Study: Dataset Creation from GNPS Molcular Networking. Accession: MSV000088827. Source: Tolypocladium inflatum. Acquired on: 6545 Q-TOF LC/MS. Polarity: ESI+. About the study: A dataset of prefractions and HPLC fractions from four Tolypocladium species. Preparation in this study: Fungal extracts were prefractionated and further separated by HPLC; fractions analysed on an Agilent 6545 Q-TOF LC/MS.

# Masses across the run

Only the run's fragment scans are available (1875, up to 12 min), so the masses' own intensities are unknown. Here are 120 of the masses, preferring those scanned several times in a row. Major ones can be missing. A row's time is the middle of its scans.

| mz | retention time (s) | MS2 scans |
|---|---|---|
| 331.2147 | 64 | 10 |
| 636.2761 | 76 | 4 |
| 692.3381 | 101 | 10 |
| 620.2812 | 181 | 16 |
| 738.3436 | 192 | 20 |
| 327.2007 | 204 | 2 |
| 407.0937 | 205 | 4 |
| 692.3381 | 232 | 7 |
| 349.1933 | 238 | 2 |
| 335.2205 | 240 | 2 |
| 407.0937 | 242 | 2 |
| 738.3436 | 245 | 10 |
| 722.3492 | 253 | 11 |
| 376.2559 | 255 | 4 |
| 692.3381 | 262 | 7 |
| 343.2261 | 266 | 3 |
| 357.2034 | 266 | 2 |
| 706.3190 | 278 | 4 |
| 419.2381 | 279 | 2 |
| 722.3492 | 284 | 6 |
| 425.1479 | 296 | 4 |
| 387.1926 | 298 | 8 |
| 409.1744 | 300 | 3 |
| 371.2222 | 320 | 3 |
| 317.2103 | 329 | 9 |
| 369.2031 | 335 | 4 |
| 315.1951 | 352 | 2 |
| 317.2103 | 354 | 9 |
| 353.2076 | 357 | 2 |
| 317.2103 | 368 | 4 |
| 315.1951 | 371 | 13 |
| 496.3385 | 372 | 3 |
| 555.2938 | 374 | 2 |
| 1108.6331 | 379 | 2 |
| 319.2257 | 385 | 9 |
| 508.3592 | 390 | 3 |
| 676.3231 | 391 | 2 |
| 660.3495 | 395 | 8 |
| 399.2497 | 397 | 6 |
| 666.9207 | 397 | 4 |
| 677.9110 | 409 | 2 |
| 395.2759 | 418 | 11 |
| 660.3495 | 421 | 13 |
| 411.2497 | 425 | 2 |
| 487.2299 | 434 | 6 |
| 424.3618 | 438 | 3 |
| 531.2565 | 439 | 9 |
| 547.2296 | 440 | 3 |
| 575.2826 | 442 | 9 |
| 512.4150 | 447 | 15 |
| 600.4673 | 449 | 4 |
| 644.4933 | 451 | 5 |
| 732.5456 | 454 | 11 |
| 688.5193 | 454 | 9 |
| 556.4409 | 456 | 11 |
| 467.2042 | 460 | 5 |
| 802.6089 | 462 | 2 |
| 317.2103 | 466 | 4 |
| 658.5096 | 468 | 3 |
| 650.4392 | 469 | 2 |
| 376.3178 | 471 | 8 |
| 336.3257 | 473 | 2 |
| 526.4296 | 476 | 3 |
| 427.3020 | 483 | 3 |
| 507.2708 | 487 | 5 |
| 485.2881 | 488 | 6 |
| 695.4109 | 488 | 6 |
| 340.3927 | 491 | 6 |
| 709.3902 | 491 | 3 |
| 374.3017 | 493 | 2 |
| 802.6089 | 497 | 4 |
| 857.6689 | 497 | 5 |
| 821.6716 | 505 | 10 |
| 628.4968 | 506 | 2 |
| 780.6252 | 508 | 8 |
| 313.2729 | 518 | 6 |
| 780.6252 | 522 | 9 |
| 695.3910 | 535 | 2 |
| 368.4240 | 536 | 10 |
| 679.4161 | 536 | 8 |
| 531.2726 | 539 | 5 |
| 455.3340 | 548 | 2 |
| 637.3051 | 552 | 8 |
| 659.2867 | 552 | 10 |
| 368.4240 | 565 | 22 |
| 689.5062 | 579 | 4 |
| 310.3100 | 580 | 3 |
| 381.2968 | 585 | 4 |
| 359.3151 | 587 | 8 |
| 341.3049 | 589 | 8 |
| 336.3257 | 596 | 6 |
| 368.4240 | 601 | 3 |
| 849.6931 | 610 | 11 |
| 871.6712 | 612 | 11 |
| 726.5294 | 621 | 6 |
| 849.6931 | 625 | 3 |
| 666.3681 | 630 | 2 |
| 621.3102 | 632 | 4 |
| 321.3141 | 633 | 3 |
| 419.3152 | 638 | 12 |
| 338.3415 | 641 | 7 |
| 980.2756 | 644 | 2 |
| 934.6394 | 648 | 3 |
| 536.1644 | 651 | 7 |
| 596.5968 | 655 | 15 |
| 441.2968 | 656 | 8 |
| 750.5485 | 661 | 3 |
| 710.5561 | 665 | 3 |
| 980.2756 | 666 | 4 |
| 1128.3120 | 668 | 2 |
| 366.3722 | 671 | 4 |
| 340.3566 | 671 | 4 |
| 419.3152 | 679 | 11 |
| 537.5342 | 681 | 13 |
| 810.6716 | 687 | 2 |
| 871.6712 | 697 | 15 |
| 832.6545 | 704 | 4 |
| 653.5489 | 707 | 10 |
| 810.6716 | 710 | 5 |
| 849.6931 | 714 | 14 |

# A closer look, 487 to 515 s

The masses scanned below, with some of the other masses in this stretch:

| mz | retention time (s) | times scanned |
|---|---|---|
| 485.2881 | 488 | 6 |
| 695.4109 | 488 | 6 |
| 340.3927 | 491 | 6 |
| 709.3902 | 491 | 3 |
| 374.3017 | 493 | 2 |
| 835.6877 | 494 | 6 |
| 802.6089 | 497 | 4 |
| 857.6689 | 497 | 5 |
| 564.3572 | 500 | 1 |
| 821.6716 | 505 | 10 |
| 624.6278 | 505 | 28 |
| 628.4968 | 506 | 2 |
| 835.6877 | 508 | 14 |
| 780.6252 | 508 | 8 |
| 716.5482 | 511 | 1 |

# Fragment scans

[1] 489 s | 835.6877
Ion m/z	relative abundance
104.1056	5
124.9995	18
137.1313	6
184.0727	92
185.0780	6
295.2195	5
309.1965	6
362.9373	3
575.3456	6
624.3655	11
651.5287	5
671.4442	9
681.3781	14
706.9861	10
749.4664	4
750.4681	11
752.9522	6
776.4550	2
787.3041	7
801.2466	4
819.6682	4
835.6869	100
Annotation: Ion formula probably C46H96N2O8P+. Confidence 0.88.
Annotated peaks: 124.9995 C2H6O4P+; 137.1313 C10H17+; 184.0727 C5H15NO4P+; 651.5287 C36H76O7P+ (loss of C10H20N2O); 835.6869 C46H96N2O8P+ (precursor)

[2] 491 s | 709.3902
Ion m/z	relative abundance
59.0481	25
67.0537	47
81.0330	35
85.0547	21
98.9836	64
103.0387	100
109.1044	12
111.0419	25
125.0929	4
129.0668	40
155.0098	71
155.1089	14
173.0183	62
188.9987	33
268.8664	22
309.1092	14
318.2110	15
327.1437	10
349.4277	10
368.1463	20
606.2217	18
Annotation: Small ions: 103.0387 C4H7O3+, 67.0537 C5H7+, 59.0481 C3H7O+. Formula: undetermined. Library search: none.

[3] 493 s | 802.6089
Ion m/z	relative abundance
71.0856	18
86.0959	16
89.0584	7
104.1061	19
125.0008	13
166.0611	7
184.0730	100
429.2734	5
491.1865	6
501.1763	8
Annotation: Small ions: 104.1061 C5H14NO+, 86.0959 C5H12N+, 71.0856 C5H11+. Formula: undetermined. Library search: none.

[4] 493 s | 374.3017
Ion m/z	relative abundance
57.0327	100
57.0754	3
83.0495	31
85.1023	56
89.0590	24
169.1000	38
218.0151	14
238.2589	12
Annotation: Small ions: 89.0590 C4H9O2+, 83.0495 C5H7O+, 57.0327 C3H5O+. Formula: undetermined. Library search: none.

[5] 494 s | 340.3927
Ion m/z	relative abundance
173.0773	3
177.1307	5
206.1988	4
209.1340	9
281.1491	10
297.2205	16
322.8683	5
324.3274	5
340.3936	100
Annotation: The ion is C23H50N+. A better scan would help confirm this.

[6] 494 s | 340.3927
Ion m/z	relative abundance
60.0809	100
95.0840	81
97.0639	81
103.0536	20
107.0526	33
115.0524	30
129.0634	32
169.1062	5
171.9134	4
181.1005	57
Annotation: The ion is C23H50N+. A better scan would help confirm this. Some main peaks are unassigned, so the spectrum may be mixed.

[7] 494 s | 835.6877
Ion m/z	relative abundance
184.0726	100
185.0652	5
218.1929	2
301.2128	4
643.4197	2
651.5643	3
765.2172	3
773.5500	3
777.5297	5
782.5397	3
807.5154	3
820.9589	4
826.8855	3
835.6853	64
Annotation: The ion is C46H96N2O8P+. Confidence 0.97. Likely class: Glycerophospholipids. A better scan would help confirm this.
Annotated peaks: 184.0726 C5H15NO4P+; 835.6853 C46H96N2O8P+ (precursor)

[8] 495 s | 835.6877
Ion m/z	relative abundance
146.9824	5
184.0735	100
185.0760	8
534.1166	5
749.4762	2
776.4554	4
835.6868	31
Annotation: The ion is C46H96N2O8P+. A better scan would help confirm this. Confidence 0.97.
Annotated peaks: 184.0735 C5H15NO4P+; 835.6868 C46H96N2O8P+ (precursor)

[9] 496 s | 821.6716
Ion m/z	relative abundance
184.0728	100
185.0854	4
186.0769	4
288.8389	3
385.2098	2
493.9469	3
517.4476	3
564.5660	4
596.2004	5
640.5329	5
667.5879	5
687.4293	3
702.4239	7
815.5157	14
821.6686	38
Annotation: Ion formula probably C45H94N2O8P+. Confidence 0.79.
Annotated peaks: 184.0728 C5H15NO4P+; 821.6686 C45H94N2O8P+ (precursor)

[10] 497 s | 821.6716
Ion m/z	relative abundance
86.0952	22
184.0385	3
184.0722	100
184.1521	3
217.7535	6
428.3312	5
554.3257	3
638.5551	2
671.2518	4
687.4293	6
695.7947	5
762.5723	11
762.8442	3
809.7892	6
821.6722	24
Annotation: C45H94N2O8P+; most likely C45H90NO8P as [M+NH4]+. No structure assigned. Confidence 0.79.
Annotated peaks: 184.0722 C5H15NO4P+; 428.3312 C31H42N+; 821.6722 C45H94N2O8P+ (precursor)

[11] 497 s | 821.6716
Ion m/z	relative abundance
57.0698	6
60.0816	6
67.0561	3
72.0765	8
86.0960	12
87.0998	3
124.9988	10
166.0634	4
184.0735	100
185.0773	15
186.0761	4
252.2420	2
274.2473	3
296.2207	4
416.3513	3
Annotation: Ion formula probably C45H94N2O8P+. Confidence 0.79.
Annotated peaks: 57.0698 C4H9+; 60.0816 C3H10N+; 86.0960 C5H12N+; 166.0634 C5H13NO3P+; 184.0735 C5H15NO4P+; 296.2207 C17H30NO3+

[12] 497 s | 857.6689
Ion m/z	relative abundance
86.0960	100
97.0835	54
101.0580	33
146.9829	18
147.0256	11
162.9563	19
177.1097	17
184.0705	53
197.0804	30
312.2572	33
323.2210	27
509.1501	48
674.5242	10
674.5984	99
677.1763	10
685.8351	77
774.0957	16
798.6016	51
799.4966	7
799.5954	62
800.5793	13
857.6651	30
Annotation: The ion is C46H95N2NaO8P+. A better scan would help confirm this. Confidence 0.92.
Annotated peaks: 86.0960 C5H12N+; 146.9829 C4H4O4P+; 147.0256 C3H8NaO5+; 798.6016 C43H86NNaO8P+ (loss of C3H9N); 799.5954 C42H85N2NaO8P+ (loss of C4H10); 857.6651 C46H95N2NaO8P+ (precursor)

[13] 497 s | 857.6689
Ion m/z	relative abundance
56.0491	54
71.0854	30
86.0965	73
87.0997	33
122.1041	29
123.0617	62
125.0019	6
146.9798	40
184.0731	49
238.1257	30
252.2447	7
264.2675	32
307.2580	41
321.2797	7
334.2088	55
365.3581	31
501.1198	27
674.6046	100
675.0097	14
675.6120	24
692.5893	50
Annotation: The ion is C46H95N2NaO8P+. A better scan would help confirm this. Confidence 0.92.
Annotated peaks: 56.0491 C3H6N+; 71.0854 C5H11+; 86.0965 C5H12N+; 307.2580 C15H35N2O4+; 321.2797 C21H37O2+

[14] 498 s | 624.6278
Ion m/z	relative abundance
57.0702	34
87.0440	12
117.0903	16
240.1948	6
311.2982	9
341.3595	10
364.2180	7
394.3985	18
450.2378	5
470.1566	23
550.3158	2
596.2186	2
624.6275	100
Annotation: Ion formula probably C40H82NO3+.

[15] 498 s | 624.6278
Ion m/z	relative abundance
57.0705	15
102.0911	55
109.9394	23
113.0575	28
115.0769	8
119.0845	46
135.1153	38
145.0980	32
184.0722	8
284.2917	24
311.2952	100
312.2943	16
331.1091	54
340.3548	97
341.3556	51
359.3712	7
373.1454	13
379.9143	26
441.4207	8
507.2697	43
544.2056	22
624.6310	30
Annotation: Ion formula probably C40H82NO3+.

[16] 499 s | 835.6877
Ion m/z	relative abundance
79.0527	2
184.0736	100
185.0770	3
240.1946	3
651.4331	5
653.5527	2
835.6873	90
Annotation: The ion is C46H96N2O8P+. Confidence 0.99. Likely class: Glycerophospholipids.
Annotated peaks: 184.0736 C5H15NO4P+; 835.6873 C46H96N2O8P+ (precursor)

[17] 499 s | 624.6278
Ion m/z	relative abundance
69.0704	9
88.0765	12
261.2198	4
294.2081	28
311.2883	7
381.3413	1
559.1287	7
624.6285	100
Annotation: Ion formula probably C40H82NO3+. A better scan would help confirm this.

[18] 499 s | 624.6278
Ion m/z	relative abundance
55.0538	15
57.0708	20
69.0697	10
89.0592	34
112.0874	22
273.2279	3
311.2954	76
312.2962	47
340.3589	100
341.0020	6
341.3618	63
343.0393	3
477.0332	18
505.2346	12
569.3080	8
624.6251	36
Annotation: C40H82NO3+; most likely C40H81NO3 as [M+H]+. No structure assigned. Confidence 0.70. Likely class: Fatty Acyls.
Annotated peaks: 55.0538 C4H7+; 57.0708 C4H9+; 69.0697 C5H9+; 311.2954 C20H39O2+; 340.3589 C22H46NO+; 624.6251 C40H82NO3+ (precursor)
Possible structures for C40H81NO3 [M+H]+ (probability): 2-[2-hydroxyethyl(octadecyl)amino]ethyl octadecanoate, CCCCCCCCCCCCCCCCCCN(CCO)CCOC(=O)CCCCCCCCCCCCCCCCC 16%; not listed 84%

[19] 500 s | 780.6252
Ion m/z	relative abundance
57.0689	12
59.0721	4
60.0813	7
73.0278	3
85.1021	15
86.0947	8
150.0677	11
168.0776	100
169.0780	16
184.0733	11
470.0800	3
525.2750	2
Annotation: Small ions: 60.0813 C3H10N+, 57.0689 C4H9+. Formula: undetermined. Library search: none.

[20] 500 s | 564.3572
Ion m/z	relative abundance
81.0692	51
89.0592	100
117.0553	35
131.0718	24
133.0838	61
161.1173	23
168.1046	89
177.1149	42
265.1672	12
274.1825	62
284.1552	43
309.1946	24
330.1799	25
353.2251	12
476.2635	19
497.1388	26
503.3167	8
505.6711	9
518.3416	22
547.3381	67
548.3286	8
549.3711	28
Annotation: Ion formula probably C24H54NO13+.

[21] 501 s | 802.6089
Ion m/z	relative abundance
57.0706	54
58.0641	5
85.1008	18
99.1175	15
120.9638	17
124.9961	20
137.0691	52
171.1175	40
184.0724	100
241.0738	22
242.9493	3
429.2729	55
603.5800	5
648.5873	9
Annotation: Small ions: 171.1175 C13H15+, 99.1175 C7H15+, 85.1008 C6H13+, 57.0706 C4H9+. Formula: undetermined. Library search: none.

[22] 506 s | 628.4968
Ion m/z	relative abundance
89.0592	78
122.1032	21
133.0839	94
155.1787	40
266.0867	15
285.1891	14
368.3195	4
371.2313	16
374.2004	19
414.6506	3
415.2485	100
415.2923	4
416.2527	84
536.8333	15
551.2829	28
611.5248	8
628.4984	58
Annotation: Ion formula probably C32H70NO10+. A better scan would help confirm this.

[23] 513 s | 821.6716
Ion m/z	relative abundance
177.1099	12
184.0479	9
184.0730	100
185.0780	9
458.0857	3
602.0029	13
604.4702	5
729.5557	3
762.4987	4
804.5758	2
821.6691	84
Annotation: Ion formula probably C45H94N2O8P+. A better scan would help confirm this. Confidence 0.77.
Annotated peaks: 184.0730 C5H15NO4P+; 604.4702 C33H67NO6P+; 821.6691 C45H94N2O8P+ (precursor)

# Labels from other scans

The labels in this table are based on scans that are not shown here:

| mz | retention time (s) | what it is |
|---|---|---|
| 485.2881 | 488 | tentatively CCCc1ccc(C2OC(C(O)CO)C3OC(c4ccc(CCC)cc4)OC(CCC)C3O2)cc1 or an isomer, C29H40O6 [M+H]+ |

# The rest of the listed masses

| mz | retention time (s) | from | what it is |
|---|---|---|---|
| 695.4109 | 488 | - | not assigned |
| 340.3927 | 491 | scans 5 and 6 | probably C23H50N+ |
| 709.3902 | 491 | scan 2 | not assigned |
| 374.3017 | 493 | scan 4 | not assigned |
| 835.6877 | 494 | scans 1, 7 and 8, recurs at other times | tentatively C46H96N2O8P+ (perhaps background, or a peak's tail) |
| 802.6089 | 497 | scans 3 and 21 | not assigned |
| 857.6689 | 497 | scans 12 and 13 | probably C46H95N2NaO8P+ |
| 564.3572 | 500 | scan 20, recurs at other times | tentatively C24H54NO13+ (perhaps background, or a peak's tail) |
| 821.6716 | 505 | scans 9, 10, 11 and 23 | probably C45H90NO8P [M+NH4]+ |
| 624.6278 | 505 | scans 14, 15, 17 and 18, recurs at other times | probably C40H81NO3 [M+H]+ (perhaps background, or a peak's tail) |
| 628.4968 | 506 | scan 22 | tentatively C32H70NO10+ |
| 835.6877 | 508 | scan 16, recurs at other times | C46H96N2O8P+ (perhaps background, or a peak's tail) |
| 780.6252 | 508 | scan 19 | not assigned |
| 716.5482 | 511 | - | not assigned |